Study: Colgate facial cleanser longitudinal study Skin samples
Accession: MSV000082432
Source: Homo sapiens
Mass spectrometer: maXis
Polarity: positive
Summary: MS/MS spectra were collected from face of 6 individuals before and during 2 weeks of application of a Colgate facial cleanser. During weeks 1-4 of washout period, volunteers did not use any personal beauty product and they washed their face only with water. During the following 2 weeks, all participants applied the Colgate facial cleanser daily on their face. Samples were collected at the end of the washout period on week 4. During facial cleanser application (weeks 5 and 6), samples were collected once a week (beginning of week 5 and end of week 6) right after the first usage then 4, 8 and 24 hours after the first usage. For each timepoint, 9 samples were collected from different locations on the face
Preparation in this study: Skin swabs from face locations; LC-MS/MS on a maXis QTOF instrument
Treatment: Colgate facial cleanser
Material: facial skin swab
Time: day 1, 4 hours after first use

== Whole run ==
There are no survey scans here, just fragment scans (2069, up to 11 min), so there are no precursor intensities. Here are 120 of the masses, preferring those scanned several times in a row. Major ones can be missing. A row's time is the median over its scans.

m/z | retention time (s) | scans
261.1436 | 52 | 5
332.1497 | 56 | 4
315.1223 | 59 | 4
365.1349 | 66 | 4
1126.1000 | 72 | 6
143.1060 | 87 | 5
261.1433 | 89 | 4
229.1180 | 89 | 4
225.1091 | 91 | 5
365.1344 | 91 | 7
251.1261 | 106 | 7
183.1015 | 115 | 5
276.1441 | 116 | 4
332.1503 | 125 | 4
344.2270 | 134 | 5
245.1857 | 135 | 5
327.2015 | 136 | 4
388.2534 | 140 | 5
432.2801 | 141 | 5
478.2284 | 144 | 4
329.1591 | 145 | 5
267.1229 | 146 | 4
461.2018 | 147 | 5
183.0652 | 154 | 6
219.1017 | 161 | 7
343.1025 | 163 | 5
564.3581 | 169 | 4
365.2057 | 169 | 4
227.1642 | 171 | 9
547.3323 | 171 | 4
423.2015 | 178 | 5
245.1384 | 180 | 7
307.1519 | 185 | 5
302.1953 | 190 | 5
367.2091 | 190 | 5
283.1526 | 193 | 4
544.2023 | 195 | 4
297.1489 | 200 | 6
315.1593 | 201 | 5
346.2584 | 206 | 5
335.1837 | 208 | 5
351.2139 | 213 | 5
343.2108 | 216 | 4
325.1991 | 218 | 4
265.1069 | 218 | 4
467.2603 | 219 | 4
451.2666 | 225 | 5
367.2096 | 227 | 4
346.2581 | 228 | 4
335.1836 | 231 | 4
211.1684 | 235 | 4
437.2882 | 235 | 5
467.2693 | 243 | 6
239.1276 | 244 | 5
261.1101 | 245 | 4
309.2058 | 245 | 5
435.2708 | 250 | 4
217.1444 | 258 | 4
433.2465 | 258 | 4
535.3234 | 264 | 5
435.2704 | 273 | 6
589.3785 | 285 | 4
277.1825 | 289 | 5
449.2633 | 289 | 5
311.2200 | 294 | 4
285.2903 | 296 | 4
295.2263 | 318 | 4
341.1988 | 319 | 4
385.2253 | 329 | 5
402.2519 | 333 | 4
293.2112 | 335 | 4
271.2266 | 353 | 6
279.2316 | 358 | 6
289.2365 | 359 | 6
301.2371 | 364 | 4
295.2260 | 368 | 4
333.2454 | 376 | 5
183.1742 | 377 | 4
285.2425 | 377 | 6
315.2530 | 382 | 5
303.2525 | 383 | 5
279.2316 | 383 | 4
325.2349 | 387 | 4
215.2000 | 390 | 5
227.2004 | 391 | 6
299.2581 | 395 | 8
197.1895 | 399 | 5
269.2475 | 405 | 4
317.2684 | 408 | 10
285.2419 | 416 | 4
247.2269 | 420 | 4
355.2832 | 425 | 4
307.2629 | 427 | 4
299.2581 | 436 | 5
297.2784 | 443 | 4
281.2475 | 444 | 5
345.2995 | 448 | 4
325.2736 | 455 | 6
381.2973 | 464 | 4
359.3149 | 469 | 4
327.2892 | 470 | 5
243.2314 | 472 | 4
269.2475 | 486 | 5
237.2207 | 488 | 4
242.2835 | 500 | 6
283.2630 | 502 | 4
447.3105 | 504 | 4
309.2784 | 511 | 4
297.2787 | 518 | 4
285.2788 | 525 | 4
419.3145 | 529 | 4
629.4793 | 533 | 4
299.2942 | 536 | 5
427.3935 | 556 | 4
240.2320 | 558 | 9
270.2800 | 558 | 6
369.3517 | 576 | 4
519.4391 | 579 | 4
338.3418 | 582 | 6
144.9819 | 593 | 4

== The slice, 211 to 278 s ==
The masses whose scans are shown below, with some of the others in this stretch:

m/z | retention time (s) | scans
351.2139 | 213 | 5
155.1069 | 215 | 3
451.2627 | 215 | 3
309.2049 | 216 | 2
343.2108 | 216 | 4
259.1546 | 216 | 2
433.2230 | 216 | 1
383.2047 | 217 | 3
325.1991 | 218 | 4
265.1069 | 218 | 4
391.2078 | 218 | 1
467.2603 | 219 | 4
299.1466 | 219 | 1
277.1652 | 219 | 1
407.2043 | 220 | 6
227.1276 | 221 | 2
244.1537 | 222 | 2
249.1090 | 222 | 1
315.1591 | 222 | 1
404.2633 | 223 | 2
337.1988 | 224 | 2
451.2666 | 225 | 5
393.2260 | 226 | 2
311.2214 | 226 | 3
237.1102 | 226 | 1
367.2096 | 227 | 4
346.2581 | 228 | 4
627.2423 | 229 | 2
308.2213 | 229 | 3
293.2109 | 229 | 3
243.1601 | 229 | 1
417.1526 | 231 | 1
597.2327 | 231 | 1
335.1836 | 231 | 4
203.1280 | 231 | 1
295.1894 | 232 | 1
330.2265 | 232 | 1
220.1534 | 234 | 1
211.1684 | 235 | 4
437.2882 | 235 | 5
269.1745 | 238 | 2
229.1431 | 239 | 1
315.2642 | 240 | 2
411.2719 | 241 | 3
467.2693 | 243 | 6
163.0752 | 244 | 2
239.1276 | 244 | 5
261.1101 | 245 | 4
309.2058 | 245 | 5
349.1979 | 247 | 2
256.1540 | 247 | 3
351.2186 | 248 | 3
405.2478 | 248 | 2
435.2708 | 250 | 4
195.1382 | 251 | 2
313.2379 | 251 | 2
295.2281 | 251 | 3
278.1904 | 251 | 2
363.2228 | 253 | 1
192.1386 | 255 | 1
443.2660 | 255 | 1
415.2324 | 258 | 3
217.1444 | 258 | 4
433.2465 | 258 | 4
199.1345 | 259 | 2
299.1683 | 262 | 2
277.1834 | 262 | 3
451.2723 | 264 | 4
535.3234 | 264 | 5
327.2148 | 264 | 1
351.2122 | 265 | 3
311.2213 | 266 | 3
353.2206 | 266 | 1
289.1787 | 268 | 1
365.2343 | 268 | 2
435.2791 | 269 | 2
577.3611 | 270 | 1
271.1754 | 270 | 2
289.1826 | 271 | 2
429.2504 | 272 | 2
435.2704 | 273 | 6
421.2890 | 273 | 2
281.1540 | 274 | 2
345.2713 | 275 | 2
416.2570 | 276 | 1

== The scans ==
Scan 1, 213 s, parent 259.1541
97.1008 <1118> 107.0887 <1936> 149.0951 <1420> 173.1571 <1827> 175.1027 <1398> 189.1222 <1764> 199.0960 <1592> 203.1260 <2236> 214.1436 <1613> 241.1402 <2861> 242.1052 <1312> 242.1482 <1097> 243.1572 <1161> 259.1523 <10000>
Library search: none. No confident formula. Precursor loses C6H10O5 to 97.1008. By mass alone: 97.1008 C7H13+.

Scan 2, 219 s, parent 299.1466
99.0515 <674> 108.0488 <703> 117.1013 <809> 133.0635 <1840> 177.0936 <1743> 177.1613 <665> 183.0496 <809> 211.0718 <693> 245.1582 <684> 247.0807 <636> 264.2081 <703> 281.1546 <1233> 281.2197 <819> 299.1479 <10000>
Tentative composition C15H23O6+. This spectrum alone may not be enough to confirm it.

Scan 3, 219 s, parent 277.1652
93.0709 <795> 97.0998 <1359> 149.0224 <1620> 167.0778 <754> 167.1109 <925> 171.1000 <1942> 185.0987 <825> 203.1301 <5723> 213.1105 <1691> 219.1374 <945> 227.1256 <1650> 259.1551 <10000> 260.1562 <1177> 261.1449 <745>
Tentative composition C14H21N4O2+. (p = 0.58).
Peak formulas, by exact mass: m/z 93.0709 C7H9+; m/z 203.1301 C11H15N4+; m/z 259.1551 C14H19N4O+

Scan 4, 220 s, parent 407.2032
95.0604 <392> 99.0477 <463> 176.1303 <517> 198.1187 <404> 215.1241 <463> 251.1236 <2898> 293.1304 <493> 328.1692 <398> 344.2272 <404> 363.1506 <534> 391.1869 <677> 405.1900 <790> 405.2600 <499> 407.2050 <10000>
Tentative composition C22H31O7+. A better scan would help confirm this.

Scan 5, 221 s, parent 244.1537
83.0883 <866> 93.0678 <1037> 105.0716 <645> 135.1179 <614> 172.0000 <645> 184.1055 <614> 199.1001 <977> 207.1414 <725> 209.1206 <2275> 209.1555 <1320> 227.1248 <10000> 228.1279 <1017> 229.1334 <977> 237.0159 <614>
Tentative composition C12H22NO4+.

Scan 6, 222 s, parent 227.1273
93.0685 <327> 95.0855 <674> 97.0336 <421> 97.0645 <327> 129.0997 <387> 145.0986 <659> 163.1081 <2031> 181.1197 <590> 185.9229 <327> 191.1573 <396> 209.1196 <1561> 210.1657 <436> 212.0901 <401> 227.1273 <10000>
Tentative composition C12H19O4+.

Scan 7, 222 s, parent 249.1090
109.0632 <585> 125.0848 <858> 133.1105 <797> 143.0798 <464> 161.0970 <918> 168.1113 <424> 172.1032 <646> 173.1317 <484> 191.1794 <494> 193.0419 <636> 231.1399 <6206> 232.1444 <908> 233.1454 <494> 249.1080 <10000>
Tentative composition C12H18NaO4+. A better scan would help confirm this.

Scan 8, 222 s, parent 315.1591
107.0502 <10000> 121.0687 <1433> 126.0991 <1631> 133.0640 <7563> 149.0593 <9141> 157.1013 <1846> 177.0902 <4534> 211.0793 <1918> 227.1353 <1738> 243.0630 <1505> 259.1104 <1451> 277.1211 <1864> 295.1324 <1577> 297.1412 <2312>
Likely formula C19H22O4 ([M+H]+, ion C19H23O4+). (p = 0.83).
Peak formulas, by exact mass: m/z 107.0502 C7H7O+; m/z 133.0640 C9H9O+; m/z 149.0593 C9H9O2+; m/z 157.1013 C12H13+; m/z 177.0902 C11H13O2+
Possible structures for C19H22O4 [M+H]+ (probability): Platyphyllonol, O=C(CCc1ccc(O)cc1)CC(O)CCc1ccc(O)cc1: 0.14; other: 0.86

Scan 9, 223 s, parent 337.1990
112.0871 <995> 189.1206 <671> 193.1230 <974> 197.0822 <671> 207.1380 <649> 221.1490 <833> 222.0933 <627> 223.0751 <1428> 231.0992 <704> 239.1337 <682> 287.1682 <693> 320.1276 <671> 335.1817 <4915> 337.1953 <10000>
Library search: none. No confident formula.

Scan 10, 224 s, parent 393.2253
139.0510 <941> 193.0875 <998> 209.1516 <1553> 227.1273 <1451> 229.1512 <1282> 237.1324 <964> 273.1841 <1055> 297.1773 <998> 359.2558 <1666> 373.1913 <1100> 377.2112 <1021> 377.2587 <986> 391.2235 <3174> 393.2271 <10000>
Tentative composition C20H34NaO6+. A better scan would help confirm this.

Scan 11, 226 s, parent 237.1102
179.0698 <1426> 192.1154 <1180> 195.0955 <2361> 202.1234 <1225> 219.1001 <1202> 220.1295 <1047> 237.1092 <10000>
Tentative composition C11H18NaO4+. A better scan would help confirm this.

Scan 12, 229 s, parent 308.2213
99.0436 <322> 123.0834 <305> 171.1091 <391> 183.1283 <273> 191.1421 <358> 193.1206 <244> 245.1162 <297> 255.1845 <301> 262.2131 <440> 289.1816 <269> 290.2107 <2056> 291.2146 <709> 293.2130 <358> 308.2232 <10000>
Likely formula C18H29NO3 ([M+H]+, ion C18H30NO3+).

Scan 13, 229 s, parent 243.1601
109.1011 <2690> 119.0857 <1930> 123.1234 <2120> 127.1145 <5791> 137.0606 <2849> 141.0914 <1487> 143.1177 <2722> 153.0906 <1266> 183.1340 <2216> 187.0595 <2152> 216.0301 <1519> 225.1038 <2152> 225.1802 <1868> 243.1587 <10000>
Tentative composition C13H23O4+. A better scan would help confirm this. Much of the strong signal is not assigned to this ion.

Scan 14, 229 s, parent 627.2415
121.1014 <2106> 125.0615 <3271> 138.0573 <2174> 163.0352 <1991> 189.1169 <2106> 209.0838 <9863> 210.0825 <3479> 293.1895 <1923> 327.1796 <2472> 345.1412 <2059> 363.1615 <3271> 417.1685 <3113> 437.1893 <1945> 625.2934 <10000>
Tentative composition C33H39O12+. A better scan would help confirm this. Much of the strong signal is not assigned to this ion.

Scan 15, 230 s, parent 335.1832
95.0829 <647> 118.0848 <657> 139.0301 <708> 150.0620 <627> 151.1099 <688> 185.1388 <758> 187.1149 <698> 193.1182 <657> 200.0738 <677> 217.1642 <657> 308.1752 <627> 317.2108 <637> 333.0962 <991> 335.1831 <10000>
Tentative composition C17H28NaO5+. A better scan would help confirm this.

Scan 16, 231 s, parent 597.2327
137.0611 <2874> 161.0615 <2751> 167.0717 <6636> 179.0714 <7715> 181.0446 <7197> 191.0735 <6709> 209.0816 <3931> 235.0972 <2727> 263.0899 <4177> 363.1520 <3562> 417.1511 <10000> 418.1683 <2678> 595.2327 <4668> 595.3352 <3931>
Tentative composition C32H37O11+. A better scan would help confirm this.

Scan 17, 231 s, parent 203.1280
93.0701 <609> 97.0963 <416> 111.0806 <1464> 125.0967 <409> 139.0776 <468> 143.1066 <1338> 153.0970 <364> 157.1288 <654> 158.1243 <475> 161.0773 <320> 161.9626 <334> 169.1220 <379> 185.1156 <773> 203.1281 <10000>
Ion formula C10H19O4+; adduct and structure open.

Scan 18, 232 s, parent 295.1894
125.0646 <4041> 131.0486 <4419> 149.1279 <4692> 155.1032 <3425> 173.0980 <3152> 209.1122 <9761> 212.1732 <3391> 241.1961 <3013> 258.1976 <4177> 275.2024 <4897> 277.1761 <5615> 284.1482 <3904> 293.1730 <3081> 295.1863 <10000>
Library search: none. No confident formula. By mass alone: 149.1279 C6H17N2O2+.

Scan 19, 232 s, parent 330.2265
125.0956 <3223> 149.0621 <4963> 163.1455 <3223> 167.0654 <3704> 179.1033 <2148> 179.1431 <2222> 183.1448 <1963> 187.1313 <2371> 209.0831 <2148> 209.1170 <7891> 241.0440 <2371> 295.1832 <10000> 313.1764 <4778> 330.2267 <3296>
Tentative composition C17H32NO5+. Much of the strong signal is not assigned to this ion.

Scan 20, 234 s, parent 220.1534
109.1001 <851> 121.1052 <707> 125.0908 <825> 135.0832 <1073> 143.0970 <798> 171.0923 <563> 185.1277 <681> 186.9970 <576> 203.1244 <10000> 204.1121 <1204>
Tentative composition C10H22NO4+.

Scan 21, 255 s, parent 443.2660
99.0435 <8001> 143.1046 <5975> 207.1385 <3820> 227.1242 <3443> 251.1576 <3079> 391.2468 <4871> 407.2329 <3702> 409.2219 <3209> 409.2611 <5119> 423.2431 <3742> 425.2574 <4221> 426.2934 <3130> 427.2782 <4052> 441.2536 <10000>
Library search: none. No confident formula. Precursor loses H2O to 425.2574.

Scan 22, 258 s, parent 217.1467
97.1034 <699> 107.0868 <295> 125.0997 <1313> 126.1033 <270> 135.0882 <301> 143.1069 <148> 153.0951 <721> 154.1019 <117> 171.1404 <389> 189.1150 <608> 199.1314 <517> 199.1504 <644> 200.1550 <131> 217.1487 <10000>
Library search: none. No confident formula. Precursor loses C2H4 to 189.1150, CH2O2 to 171.1404.

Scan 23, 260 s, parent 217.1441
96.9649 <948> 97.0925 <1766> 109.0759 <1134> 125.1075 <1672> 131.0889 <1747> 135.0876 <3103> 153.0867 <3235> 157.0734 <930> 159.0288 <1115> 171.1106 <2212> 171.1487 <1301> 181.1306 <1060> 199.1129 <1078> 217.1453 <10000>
Ion formula C11H21O4+; adduct and structure open. A better scan would help confirm this. Much of the strong signal is not assigned to this ion.

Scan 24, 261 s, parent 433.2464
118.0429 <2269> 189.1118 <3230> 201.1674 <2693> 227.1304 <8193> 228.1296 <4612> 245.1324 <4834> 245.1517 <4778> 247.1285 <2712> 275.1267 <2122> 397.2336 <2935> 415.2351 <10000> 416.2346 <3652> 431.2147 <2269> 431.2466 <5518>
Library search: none. No confident formula. Precursor loses H2O to 415.2351.

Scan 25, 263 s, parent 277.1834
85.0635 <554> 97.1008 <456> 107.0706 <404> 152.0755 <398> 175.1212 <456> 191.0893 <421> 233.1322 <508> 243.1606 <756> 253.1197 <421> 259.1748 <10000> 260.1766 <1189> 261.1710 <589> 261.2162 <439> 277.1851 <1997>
Tentative composition C14H29O3S+. A better scan would help confirm this.

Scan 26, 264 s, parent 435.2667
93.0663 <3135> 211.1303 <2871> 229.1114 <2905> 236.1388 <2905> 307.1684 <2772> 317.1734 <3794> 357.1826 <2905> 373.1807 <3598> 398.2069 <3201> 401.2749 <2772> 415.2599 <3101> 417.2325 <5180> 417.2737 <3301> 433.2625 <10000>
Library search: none. No confident formula. Precursor loses HF to 415.2599.

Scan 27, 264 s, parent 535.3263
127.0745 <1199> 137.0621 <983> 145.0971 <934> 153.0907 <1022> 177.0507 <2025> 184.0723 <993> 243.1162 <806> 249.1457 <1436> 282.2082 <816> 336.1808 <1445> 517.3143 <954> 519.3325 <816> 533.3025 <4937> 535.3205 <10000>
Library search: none. No confident formula. Precursor loses H2O to 517.3143.

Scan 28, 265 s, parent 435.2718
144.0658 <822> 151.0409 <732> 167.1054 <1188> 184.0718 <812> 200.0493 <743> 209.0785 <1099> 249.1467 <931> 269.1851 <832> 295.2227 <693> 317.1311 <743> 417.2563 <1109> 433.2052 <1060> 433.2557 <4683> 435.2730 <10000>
Tentative composition C25H39O6+. A better scan would help confirm this.

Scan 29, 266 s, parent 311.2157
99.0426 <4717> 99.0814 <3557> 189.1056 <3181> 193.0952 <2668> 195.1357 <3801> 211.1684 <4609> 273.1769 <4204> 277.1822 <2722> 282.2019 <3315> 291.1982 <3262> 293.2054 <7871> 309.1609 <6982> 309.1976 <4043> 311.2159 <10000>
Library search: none. No confident formula. Precursor loses H2O to 293.2054. By mass alone: 99.0814 C6H11O+.

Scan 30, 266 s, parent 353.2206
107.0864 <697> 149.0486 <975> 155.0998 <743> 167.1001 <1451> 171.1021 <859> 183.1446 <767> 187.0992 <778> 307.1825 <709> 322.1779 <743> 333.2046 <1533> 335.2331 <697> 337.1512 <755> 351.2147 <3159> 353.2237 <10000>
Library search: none. No confident formula. Precursor loses CH5N to 322.1779. By mass alone: 107.0864 C8H11+.

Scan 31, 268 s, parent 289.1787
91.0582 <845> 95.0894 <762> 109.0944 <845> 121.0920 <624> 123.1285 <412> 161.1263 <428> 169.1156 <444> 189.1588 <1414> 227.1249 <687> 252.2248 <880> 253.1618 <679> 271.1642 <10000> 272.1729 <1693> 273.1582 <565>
Tentative composition C16H26NaO3+. This ion alone may not settle the call.

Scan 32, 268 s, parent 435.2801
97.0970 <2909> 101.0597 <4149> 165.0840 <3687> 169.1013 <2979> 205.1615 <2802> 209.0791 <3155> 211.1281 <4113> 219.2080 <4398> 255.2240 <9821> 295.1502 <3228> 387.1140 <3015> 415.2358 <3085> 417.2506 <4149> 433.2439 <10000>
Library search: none. No confident formula. By mass alone: 169.1013 C13H13+.

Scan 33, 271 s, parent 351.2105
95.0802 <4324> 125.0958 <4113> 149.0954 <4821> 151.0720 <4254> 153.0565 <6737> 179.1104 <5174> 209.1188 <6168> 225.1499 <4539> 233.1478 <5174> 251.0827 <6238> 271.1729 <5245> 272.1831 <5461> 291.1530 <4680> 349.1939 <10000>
Tentative composition C18H32NaO5+. This ion alone may not settle the call.

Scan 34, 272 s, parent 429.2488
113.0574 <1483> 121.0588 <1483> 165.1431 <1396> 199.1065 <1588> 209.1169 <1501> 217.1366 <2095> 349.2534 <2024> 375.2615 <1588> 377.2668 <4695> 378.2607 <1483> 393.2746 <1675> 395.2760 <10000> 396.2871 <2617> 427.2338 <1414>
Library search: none. No confident formula. Precursor loses HCl to 393.2746.

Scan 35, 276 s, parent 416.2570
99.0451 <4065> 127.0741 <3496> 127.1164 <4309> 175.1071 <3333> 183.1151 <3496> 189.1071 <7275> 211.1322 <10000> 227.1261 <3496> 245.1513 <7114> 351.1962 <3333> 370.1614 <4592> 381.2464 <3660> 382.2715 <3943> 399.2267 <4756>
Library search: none. Tentative formulas, best first: C20H38N3O4S+ 0.29. Precursor loses H2S to 382.2715. By mass alone: 99.0451 C5H7O2+.

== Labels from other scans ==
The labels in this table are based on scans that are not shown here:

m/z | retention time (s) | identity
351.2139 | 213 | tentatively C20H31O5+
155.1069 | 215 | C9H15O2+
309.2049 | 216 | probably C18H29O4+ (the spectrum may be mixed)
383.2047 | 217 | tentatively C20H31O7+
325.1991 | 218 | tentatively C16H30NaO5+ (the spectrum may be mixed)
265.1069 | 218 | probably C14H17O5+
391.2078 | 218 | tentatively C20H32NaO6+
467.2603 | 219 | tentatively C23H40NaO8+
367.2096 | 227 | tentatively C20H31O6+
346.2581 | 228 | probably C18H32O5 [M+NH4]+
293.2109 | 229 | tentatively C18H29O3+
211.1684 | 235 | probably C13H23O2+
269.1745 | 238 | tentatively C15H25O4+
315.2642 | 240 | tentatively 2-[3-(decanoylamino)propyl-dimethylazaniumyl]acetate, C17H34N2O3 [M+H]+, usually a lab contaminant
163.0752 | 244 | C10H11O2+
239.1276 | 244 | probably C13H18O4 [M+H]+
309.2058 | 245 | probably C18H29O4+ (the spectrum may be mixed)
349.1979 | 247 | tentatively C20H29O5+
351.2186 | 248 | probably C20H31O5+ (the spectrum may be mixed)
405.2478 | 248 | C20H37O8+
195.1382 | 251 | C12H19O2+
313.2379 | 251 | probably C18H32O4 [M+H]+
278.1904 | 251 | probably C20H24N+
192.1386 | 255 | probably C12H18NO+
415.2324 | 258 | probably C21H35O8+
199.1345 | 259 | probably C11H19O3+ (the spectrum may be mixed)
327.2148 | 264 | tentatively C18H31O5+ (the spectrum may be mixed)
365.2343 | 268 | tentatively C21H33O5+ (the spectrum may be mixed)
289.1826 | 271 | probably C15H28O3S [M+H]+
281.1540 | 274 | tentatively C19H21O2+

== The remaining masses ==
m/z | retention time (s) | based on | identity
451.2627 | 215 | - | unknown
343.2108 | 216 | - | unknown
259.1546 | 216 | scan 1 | unknown
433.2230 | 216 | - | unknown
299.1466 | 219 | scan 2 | tentatively C15H23O6+
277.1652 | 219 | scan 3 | tentatively C14H21N4O2+
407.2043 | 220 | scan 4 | tentatively C22H31O7+
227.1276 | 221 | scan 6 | tentatively C12H19O4+
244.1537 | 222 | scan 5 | tentatively C12H22NO4+
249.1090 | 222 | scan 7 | tentatively C12H18NaO4+
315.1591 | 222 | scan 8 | probably C19H22O4 [M+H]+
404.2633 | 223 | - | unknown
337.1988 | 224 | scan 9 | unknown
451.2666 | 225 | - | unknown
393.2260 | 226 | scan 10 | tentatively C20H34NaO6+
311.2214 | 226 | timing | probably [M+H-H2O]+ of the molecule that gives 346.2581 (C18H32O5)
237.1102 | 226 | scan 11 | tentatively C11H18NaO4+
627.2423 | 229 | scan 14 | tentatively C33H39O12+ (the spectrum may be mixed)
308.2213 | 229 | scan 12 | probably C18H29NO3 [M+H]+
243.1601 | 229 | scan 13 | tentatively C13H23O4+ (the spectrum may be mixed)
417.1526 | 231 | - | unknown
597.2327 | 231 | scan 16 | tentatively C32H37O11+
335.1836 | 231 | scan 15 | tentatively C17H28NaO5+
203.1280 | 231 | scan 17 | probably C10H19O4+
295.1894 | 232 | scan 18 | unknown
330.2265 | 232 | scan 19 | tentatively C17H32NO5+ (the spectrum may be mixed)
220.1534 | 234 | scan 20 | tentatively C10H22NO4+
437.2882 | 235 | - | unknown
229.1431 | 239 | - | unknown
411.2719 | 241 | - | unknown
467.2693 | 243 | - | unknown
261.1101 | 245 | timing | probably [M+Na]+ of the molecule that gives 239.1276 (C13H18O4)
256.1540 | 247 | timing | probably [M+NH4]+ of the molecule that gives 239.1276 (C13H18O4)
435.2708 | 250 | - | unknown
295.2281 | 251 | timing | probably [M+H-H2O]+ of the molecule that gives 313.2379 (C18H32O4)
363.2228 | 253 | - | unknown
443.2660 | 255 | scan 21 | unknown
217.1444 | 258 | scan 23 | probably C11H21O4+ (the spectrum may be mixed)
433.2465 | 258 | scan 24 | unknown
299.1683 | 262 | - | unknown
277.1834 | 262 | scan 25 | tentatively C14H29O3S+
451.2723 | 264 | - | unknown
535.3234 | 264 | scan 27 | unknown
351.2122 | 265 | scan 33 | tentatively C18H32NaO5+
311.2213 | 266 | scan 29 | unknown
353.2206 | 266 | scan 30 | unknown
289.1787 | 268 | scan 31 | tentatively C16H26NaO3+
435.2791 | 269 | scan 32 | unknown
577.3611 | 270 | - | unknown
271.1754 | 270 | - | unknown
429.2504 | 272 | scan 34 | unknown
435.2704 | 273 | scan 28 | tentatively C25H39O6+
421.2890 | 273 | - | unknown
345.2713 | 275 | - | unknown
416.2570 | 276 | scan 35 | unknown

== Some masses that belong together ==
- At 228 s, 2 masses probably come from one molecule, C18H32O5: 346.2581 [M+NH4]+ and 311.2214 [M+H-H2O]+.
- At 244 s, 3 masses probably come from one molecule, C13H18O4: 239.1276 [M+H]+, 261.1101 [M+Na]+ and 256.1540 [M+NH4]+.
- At 251 s, 2 masses probably come from one molecule, C18H32O4: 313.2379 [M+H]+ and 295.2281 [M+H-H2O]+.